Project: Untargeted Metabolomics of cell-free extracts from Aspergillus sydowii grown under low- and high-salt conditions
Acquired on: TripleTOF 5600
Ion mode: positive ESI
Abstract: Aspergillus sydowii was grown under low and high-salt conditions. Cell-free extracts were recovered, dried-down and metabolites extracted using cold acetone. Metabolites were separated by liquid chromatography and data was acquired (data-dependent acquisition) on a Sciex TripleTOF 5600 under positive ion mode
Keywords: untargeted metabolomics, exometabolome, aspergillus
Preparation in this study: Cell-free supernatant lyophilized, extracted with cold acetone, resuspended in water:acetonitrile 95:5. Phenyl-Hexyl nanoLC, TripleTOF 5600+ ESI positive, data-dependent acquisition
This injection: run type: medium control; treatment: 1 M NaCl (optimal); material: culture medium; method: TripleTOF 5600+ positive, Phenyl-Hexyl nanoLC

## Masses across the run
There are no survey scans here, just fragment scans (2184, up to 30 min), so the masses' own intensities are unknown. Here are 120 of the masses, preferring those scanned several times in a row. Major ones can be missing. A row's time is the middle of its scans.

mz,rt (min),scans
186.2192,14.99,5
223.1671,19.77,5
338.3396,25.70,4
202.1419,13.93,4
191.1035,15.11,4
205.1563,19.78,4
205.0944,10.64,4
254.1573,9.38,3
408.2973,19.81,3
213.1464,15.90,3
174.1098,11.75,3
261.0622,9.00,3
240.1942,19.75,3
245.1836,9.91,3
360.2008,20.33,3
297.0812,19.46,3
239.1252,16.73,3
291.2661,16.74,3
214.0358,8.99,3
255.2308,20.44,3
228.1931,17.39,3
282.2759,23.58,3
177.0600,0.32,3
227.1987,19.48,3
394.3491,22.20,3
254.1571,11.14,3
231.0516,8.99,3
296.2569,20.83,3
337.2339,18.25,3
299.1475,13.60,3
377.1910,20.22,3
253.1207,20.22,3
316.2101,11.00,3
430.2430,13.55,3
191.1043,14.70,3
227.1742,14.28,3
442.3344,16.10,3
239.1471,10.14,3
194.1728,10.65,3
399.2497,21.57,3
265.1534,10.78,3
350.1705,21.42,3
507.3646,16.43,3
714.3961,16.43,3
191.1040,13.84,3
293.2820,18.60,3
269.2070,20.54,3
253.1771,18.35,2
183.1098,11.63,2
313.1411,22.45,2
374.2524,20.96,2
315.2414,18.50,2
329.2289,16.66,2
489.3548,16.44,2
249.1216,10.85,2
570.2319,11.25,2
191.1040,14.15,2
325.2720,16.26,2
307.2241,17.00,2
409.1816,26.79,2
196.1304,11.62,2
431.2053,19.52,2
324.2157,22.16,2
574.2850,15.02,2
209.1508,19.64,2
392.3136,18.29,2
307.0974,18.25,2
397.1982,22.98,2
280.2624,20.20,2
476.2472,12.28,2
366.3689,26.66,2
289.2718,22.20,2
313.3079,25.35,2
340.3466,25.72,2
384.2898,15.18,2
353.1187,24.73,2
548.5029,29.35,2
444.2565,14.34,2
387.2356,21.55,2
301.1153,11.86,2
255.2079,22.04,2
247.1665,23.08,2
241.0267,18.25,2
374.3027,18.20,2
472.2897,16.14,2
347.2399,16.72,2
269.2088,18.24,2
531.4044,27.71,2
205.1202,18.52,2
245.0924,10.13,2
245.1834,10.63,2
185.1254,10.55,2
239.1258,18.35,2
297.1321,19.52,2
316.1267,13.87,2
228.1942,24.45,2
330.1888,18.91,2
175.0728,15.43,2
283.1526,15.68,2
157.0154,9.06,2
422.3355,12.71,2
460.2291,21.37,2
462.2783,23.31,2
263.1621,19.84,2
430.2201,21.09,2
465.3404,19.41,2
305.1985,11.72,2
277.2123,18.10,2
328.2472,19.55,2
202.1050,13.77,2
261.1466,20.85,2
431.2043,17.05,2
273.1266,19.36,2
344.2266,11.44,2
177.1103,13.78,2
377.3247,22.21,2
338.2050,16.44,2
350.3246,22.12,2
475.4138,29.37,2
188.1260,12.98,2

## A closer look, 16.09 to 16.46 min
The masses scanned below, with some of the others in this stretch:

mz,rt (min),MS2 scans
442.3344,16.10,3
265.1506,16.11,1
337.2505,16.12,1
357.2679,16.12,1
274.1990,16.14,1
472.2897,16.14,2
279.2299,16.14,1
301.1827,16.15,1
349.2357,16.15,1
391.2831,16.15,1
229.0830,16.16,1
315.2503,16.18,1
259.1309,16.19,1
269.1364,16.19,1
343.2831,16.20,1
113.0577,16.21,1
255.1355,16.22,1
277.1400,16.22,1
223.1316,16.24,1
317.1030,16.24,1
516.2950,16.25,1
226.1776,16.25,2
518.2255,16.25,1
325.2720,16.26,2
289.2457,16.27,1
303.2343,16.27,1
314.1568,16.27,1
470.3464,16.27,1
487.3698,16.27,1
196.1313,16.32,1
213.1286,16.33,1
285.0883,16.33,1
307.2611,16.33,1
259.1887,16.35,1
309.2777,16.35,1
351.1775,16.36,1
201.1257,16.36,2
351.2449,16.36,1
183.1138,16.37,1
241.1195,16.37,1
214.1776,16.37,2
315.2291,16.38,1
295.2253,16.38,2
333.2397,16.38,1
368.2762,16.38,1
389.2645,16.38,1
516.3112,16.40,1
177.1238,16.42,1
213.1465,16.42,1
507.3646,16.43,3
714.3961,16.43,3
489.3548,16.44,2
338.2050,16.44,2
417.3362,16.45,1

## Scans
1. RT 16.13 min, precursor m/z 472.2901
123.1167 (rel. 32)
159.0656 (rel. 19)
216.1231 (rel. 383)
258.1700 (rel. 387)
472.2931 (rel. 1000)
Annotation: Tentative formulas, best first: C24H42NO8+ 0.28.

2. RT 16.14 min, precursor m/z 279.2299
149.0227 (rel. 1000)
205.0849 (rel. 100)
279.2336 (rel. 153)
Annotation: Tentative composition C18H31O2+. May be an in-source fragment. Much of the strong signal is not assigned to this ion.

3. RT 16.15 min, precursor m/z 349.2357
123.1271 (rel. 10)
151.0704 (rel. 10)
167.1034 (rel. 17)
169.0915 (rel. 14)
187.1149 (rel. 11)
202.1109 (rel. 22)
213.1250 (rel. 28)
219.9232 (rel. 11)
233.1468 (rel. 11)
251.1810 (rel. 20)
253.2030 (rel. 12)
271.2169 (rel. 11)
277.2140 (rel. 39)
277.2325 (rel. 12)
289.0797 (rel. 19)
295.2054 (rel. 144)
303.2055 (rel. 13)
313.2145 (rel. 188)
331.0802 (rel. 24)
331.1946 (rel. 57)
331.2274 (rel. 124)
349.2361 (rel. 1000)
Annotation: Likely formula C21H32O4 ([M+H]+, ion C21H33O4+).
Peak assignments:
- 251.1810 C19H23+
- 295.2054 C21H27O+
- 313.2145 C21H29O2+
- 331.2274 C21H31O3+
- 349.2361 C21H33O4+ precursor
Structure candidates, most likely first:
- 0.24 Alfadolone, CC12CC(=O)C3C(CCC4CC(O)CCC43C)C1CCC2C(=O)CO as [M+H]+
- 0.08 3,17,20-trihydroxy-pregn-5-en-11-one, CC(O)C1(O)CCC2C3CC=C4CC(O)CCC4(C)C3C(=O)CC21C as [M+H]+
- 0.06 CC12CCC(O)CC1CCC1C2C(O)CC2(C)C1CCC2(O)C(=O)CO as [M+H-H2O]+
- 0.62 something else

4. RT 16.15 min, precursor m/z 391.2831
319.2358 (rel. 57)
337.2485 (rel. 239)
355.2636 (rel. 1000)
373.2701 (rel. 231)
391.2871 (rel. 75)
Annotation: Likely formula C24H38O4 ([M+H]+, ion C24H39O4+). Likely class: Steroids and steroid derivatives.
Peak assignments:
- 355.2636 C24H35O2+
- 391.2871 C24H39O4+ precursor
Structure candidates, most likely first:
- 0.16 7alpha-hydroxy-3-oxo-5beta-cholan-24-oate, CC(CCC(=O)O)C1CCC2C3C(O)CC4CC(=O)CCC4(C)C3CCC12C as [M+H]+
- 0.05 3a,7k-chenodeoxy-cholic-acid, CC(CCC(=O)O)C1CCC2C3C(=O)CC4CC(O)CCC4(C)C3CCC12C as [M+H]+
- 0.04 12alpha-hydroxy-3-oxo-5beta-cholan-24-oate, CC(CCC(=O)O)C1CCC2C3CCC4CC(=O)CCC4(C)C3CC(O)C12C as [M+H]+
- 0.04 Muricholic acid, CC(CCC(=O)O)C1CCC2C3C(O)C(O)C4CC(O)CCC4(C)C3CCC12C as [M+H-H2O]+
- 0.71 something else

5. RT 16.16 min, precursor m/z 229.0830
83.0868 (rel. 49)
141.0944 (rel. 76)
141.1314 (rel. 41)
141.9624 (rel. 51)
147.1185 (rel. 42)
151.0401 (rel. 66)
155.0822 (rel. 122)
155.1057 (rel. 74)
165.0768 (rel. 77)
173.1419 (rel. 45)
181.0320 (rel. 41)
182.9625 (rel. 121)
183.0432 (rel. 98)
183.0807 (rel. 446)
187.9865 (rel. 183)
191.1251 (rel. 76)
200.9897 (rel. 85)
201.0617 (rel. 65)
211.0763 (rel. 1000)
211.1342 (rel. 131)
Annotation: Tentative formulas, best first: C14H13O3+ 0.80. If right, neutral C14H12O3, [M+H]+. Under C14H13O3+: fragments: 211.0763 C14H11O2+, 183.0807 C13H11O+, 183.0432 C12H7O2+, 151.0401 C8H7O3+. Precursor loses CH2O2 to 183.0807.

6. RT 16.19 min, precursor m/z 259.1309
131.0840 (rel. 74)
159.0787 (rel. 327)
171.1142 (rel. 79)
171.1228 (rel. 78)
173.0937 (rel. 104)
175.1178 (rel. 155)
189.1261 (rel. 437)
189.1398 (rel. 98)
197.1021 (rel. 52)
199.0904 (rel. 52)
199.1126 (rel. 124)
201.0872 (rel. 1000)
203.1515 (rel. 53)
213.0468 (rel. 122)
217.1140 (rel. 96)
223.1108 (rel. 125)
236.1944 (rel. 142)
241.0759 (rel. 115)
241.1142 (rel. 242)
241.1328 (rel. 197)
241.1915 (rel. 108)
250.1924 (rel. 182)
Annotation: Tentative composition C16H19O3+. This scan alone may not settle the call.

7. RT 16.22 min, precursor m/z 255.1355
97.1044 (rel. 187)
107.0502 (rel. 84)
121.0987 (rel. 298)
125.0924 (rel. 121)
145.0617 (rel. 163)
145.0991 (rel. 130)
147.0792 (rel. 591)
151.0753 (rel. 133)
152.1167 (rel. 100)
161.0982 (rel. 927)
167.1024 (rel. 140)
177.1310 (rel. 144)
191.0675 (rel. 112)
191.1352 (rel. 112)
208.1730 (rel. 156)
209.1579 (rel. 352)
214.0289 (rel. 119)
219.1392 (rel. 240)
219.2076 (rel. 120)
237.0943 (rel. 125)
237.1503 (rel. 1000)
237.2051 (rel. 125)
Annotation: Tentative composition C17H19O2+. This scan alone may not settle the call.

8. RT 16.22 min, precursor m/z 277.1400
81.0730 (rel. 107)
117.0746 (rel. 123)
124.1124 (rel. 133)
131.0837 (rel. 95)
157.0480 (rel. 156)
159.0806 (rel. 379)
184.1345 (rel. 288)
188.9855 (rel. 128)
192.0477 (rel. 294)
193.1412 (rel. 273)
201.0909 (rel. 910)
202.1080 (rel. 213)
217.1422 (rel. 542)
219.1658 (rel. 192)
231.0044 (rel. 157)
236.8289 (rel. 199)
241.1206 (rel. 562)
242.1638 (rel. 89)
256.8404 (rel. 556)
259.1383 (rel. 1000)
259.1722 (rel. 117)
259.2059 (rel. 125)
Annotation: Tentative composition C16H21O4+. This scan alone may not settle the call.

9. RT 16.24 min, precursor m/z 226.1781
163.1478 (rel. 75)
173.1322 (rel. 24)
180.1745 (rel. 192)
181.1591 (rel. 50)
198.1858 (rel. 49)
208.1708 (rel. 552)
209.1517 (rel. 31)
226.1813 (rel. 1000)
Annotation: The ion is C13H24NO2+.
Peak assignments:
- 163.1478 C12H19+
- 173.1322 C13H17+
- 180.1745 C12H22N+
- 181.1591 C12H21O+
- 198.1858 C12H24NO+
- 208.1708 C13H22NO+
- 226.1813 C13H24NO2+ precursor

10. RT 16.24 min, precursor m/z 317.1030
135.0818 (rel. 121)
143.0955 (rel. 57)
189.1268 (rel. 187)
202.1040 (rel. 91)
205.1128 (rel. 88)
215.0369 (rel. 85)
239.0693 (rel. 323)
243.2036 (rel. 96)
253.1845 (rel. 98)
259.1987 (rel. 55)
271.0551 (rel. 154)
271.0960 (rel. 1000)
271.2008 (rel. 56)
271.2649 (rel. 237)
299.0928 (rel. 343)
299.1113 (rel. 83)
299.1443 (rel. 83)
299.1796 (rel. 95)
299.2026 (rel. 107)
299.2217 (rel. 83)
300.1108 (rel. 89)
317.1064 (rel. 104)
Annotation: Tentative formulas, best first: C17H17O6+ 0.56. If right, neutral C17H16O6, [M+H]+. Under C17H17O6+: peaks explained: 299.0928 C17H15O5+, 271.0960 C16H15O4+, 239.0693 C15H11O3+, 215.0369 C12H7O4+, 135.0818 C9H11O+.

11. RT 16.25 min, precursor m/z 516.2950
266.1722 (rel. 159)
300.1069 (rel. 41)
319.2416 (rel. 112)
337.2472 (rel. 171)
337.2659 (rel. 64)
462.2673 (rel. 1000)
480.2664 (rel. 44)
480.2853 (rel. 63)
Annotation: Likely formula C26H45NO7S ([M+H]+, ion C26H46NO7S+). Likely class: Steroids and steroid derivatives.
Peak assignments:
- 300.1069 C13H18NO7+
- 319.2416 C24H31+
- 462.2673 C26H40NO4S+
Structure candidates for C26H45NO7S [M+H]+, most likely first:
- 0.32 Taurocholic acid, CC(CCC(=O)NCCS(=O)(=O)O)C1CCC2C3C(O)CC4CC(O)CCC4(C)C3CC(O)C12C
- 0.06 CC(CCC(=O)NCCS(=O)(=O)O)C1CCC2C3(O)CCC4CC(O)CCC4(C)C3CC(O)C12C
- 0.62 something else

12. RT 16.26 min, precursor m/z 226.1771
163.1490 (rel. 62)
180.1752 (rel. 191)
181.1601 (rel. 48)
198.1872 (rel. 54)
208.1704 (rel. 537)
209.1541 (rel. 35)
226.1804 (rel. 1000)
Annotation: Likely formula C13H23NO2 ([M+H]+, ion C13H24NO2+).
Peak assignments:
- 163.1490 C12H19+
- 180.1752 C12H22N+
- 181.1601 C12H21O+
- 198.1872 C12H24NO+
- 208.1704 C13H22NO+
- 209.1541 C13H21O2+
- 226.1804 C13H24NO2+ precursor

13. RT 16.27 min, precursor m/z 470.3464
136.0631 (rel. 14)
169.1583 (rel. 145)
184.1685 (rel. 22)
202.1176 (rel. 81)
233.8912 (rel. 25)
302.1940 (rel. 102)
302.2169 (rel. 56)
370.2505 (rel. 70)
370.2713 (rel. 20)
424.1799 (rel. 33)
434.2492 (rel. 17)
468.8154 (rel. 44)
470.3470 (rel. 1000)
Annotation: The ion is C26H48NO6+. Another ion of the same compound would help confirm this.

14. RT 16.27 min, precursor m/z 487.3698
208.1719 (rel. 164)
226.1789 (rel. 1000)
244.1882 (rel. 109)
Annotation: The ion is C26H51N2O6+.
Peak assignments:
- 208.1719 C13H22NO+
- 226.1789 C13H24NO2+

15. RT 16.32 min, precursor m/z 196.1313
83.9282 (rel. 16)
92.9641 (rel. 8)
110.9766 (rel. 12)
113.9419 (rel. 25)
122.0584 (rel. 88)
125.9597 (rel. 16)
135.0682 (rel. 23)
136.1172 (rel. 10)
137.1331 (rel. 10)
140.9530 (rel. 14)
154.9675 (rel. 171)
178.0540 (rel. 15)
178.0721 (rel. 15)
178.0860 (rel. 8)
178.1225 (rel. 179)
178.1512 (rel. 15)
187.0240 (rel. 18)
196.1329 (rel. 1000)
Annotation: Tentative composition C11H18NO2+.

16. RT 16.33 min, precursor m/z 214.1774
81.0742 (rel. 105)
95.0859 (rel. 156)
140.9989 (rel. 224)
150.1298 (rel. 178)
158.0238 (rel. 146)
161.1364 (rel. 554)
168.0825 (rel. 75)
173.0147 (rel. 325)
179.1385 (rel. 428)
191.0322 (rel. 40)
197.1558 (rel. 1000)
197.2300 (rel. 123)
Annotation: The ion is C12H24NO2+. This scan alone may not settle the call.

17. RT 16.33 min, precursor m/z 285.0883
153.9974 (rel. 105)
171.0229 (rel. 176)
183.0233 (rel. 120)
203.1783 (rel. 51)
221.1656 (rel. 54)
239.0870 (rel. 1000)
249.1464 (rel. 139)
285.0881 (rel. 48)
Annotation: Likely formula C12H16N2O4S ([M+H]+, ion C12H17N2O4S+). Likely class: Carboxylic acids and derivatives.
Peak assignments:
- 153.9974 C6H4NO2S+
- 171.0229 C6H7N2O2S+
- 183.0233 C7H7N2O2S+
- 239.0870 C11H15N2O2S+
- 285.0881 C12H17N2O4S+ precursor
Structure candidates for C12H16N2O4S [M+H]+, most likely first:
- 0.19 CCC(C)C(NC(=O)c1cc(C(N)=O)cs1)C(=O)O
- 0.12 3-methyl-2-[(2-nitrophenyl)sulfanylamino]pentanoic acid, CCC(C)C(NSc1ccccc1[N+](=O)[O-])C(=O)O
- 0.69 something else

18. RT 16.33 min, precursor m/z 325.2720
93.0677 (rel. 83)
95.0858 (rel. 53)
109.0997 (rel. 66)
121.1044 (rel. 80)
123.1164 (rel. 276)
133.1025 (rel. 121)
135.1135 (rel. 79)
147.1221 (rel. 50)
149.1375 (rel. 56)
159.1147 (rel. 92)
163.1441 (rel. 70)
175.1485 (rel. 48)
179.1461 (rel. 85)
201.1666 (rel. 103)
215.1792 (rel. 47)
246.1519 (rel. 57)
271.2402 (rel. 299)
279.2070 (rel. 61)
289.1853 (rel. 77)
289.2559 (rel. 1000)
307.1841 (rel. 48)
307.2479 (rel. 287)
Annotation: Tentative composition C20H37O3+. This scan alone may not settle the call.
Peak assignments:
- 95.0858 C7H11+
- 123.1164 C9H15+
- 133.1025 C10H13+
- 175.1485 C13H19+
- 271.2402 C20H31+
- 289.2559 C20H33O+

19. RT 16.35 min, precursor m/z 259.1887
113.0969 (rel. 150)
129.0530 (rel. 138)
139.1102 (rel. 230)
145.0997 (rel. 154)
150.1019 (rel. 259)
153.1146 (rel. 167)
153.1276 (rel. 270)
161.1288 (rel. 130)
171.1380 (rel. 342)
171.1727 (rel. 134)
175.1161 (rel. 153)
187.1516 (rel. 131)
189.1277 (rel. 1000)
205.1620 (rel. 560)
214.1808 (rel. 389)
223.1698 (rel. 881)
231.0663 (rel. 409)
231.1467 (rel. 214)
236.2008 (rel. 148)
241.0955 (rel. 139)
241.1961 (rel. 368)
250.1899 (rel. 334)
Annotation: Tentative composition C14H27O4+.

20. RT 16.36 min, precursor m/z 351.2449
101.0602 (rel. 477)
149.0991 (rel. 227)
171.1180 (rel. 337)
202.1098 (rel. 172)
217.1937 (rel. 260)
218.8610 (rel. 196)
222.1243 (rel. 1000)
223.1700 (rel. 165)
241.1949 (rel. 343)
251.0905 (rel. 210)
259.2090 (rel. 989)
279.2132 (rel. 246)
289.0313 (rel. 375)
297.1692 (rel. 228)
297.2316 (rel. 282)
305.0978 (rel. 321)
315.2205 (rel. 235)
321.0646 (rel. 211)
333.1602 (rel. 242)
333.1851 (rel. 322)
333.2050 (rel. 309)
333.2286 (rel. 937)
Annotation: Fragments with one fitting formula: 171.1180 C13H15+.

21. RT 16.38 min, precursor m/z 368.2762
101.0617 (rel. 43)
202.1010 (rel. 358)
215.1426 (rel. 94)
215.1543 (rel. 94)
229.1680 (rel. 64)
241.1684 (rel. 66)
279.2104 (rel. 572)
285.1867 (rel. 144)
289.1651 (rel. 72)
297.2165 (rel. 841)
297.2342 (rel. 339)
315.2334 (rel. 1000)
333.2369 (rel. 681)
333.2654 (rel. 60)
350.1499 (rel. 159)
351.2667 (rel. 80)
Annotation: The ion is C21H38NO4+.
Peak assignments:
- 101.0617 C5H9O2+
- 279.2104 C21H27+
- 315.2334 C21H31O2+
Structure candidates for C21H34O4 [M+NH4]+, most likely first:
- 0.21 Tetrahydrocorticosterone, CC12CC(O)C3C(CCC4CC(O)CCC43C)C1CCC2C(=O)CO
- 0.07 Carboprostacyclin, CCCCCC(O)C=CC1C(O)CC2CC(=CCCCC(=O)O)CC21
- 0.72 something else

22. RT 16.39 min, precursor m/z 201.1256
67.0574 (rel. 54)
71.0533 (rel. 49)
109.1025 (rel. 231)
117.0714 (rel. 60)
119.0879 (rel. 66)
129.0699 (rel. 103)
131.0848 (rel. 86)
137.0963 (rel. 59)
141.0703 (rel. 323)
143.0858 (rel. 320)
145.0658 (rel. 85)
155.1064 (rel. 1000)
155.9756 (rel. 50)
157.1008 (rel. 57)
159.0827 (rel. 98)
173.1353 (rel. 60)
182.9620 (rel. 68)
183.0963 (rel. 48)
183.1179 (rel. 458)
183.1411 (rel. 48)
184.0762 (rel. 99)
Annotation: Precursor loses H2O to 183.1179. Fragments with one fitting formula: 109.1025 C8H13+.

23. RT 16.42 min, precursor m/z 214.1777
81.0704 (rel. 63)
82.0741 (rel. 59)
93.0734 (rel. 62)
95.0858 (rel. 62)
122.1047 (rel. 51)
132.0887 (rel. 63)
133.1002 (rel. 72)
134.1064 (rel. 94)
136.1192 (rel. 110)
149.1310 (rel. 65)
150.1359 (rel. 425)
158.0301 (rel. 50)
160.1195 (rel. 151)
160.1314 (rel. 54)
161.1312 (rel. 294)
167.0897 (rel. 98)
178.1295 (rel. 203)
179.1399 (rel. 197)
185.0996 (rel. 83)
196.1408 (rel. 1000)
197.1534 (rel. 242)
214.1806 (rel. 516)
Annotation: Tentative composition C12H24NO2+. Much of the strong signal is not assigned to this ion.

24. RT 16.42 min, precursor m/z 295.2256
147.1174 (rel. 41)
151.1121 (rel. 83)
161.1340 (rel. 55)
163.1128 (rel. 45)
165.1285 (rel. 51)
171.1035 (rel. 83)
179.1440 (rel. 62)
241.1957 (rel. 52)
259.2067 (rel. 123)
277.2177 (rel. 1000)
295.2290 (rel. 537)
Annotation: The ion is C18H31O3+. Likely class: Fatty Acyls.
Peak assignments:
- 147.1174 C11H15+
- 151.1121 C10H15O+
- 161.1340 C12H17+
- 163.1128 C11H15O+
- 165.1285 C11H17O+
- 171.1035 C9H15O3+
- 179.1440 C12H19O+
- 241.1957 C18H25+
- 259.2067 C18H27O+
- 277.2177 C18H29O2+
- 295.2290 C18H31O3+ precursor

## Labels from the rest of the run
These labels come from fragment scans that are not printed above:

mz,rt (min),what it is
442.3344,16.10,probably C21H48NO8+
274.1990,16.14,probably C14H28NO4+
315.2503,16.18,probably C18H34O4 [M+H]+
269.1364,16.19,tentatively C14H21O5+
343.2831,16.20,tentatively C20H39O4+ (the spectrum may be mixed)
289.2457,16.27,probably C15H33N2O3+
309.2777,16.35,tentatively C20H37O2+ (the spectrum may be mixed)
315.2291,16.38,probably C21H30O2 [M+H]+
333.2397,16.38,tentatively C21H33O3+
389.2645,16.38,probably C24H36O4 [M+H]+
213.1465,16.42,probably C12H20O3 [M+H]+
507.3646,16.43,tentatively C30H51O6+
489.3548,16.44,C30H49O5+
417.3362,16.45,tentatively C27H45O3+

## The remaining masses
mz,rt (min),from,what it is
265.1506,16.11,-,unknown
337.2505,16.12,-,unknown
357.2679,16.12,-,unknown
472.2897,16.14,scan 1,unknown
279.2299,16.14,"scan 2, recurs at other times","tentatively C18H31O2+ (the spectrum may be mixed) (perhaps background, or a peak's tail)"
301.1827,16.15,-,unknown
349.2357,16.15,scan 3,probably C21H32O4 [M+H]+
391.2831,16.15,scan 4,probably C24H38O4 [M+H]+
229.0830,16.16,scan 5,unknown
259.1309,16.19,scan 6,tentatively C16H19O3+
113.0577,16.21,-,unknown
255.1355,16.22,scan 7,tentatively C17H19O2+
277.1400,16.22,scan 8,tentatively C16H21O4+
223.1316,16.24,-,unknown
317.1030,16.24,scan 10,unknown
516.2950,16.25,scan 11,probably C26H45NO7S [M+H]+
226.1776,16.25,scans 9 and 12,probably C13H23NO2 [M+H]+
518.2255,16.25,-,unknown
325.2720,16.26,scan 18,tentatively C20H37O3+
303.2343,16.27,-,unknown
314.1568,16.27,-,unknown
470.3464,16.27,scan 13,probably C26H48NO6+
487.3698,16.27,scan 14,C26H51N2O6+
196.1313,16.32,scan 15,tentatively C11H18NO2+
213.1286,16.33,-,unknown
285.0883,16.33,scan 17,probably C12H16N2O4S [M+H]+
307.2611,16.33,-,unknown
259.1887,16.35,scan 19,tentatively C14H27O4+
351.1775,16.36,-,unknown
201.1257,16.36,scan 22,unknown
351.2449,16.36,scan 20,unknown
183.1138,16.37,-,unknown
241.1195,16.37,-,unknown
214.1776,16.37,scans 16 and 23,probably C12H24NO2+
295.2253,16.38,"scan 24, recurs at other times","C18H31O3+ (perhaps background, or a peak's tail)"
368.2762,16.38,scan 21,C21H38NO4+
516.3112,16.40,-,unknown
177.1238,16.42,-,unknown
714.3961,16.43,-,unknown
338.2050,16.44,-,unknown